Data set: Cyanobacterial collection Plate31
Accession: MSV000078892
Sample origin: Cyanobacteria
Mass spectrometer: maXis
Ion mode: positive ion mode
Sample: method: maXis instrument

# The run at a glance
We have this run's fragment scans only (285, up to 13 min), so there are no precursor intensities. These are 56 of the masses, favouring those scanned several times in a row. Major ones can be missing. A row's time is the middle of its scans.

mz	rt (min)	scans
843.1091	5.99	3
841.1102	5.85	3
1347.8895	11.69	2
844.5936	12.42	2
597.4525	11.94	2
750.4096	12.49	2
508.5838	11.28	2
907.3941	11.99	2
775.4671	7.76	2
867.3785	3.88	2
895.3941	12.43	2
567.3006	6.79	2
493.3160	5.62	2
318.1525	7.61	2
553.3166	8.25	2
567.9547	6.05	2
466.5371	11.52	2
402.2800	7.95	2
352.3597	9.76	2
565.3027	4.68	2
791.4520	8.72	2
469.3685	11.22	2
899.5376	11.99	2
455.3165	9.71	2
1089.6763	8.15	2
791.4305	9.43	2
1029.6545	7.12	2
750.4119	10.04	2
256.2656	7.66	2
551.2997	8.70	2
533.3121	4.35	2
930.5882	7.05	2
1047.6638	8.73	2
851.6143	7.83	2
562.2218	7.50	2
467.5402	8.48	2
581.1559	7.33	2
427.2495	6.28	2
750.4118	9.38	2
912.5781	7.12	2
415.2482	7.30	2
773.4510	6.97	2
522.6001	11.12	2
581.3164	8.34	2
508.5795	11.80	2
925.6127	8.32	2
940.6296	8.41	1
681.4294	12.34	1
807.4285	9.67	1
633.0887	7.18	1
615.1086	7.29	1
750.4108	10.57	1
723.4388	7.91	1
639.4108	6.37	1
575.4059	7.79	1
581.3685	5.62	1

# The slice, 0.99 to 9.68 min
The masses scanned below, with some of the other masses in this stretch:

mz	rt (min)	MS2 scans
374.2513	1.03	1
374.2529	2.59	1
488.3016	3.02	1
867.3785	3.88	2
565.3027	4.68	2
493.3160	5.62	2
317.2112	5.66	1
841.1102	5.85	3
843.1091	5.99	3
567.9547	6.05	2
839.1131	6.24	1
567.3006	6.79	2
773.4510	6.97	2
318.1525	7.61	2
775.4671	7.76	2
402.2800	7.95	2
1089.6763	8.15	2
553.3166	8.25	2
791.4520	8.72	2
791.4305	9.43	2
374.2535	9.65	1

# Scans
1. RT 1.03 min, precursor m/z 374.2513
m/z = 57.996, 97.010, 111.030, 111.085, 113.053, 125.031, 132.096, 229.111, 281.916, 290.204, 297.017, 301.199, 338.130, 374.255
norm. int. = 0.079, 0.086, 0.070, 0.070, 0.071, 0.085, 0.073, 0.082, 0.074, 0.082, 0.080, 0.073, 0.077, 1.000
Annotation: Likely formula C23H35NOS ([M+H]+, ion C23H36NOS+).

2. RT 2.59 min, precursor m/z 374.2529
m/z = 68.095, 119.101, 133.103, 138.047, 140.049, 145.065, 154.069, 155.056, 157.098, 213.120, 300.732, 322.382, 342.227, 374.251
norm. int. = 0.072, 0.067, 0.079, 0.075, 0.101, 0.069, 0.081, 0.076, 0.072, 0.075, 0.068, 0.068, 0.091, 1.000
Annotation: Likely formula C23H35NOS ([M+H]+, ion C23H36NOS+).

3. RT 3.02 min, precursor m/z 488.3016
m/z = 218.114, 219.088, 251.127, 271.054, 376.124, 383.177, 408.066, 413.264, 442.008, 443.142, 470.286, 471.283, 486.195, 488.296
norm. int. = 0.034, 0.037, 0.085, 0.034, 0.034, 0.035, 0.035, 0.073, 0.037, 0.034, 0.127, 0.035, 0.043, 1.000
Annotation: Best ion formula, uncertain: C26H43NNaO6+. This scan alone may not settle the call.

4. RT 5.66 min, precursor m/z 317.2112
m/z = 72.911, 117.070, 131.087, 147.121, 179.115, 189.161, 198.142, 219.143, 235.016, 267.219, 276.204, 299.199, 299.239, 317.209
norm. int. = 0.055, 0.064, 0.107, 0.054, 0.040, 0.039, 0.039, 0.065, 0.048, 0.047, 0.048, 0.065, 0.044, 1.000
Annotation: Best ion formula, uncertain: C20H29O3+.

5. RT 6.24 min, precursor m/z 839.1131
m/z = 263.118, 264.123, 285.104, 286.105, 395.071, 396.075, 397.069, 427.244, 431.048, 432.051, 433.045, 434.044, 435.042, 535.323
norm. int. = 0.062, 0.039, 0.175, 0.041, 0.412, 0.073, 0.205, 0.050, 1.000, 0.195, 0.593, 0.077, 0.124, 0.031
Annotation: Best ion formula, uncertain: C34H46Cl6N4NaO2S2+. (p = 0.51)

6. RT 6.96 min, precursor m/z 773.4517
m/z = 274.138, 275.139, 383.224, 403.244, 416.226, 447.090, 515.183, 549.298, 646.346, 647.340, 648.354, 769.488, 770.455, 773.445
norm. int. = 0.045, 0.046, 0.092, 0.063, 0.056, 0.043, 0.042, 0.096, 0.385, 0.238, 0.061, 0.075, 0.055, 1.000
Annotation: Likely formula C42H62N4O8 ([M+Na]+, ion C42H62N4NaO8+). This scan alone may not settle the call. (p = 0.88).
Candidates for C42H62N4O8 [M+Na]+, with the chance of each: C#CCCCC1OC(=O)C(C(C)CC)N(C)C(=O)C2CCCN2C(=O)C(Cc2ccccc2)OC(=O)C(C(C)CC)N(C)C(=O)C(C(C)C)NC(=O)C1C (in silico): 18%; other: 82%
Assigned peaks: 447.090 C20H16N4NaO7+; 515.183 C27H28N2NaO7+; 773.445 precursor

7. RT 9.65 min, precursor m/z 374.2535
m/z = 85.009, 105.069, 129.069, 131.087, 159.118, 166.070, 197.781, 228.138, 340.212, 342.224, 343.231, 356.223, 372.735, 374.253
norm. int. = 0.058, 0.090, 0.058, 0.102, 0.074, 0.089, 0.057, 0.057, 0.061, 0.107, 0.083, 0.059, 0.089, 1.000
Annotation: Likely formula C23H35NOS ([M+H]+, ion C23H36NOS+). (p = 0.78).
Candidates for C23H35NOS [M+H]+, with the chance of each: Curacin A, C=CCC(CCC(C)=CC=CCCC=CC1CSC(C2CC2C)=N1)OC: 47%; other: 53%
Assigned peaks: 85.009 C4H5S+; 105.069 C8H9+; 129.069 C10H9+; 131.087 C10H11+; 159.118 C12H15+; 166.070 C9H12NS+; 228.138 C15H18NO+ (loss of C8H18S); 340.212 C22H30NS+; 342.224 C22H32NS+ (loss of CH4O); 374.253 precursor

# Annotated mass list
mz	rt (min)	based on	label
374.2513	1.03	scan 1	probably C23H35NOS [M+H]+
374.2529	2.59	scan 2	probably C23H35NOS [M+H]+
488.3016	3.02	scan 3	tentatively C26H43NNaO6+
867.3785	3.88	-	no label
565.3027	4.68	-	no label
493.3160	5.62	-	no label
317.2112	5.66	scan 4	tentatively C20H29O3+
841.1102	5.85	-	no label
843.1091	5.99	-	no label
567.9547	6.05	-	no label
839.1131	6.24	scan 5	tentatively C34H46Cl6N4NaO2S2+
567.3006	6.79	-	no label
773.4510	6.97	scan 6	probably C42H62N4O8 [M+Na]+
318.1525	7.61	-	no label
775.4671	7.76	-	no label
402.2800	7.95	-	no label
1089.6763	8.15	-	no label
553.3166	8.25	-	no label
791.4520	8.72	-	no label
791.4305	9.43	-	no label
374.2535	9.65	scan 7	probably C23H35NOS [M+H]+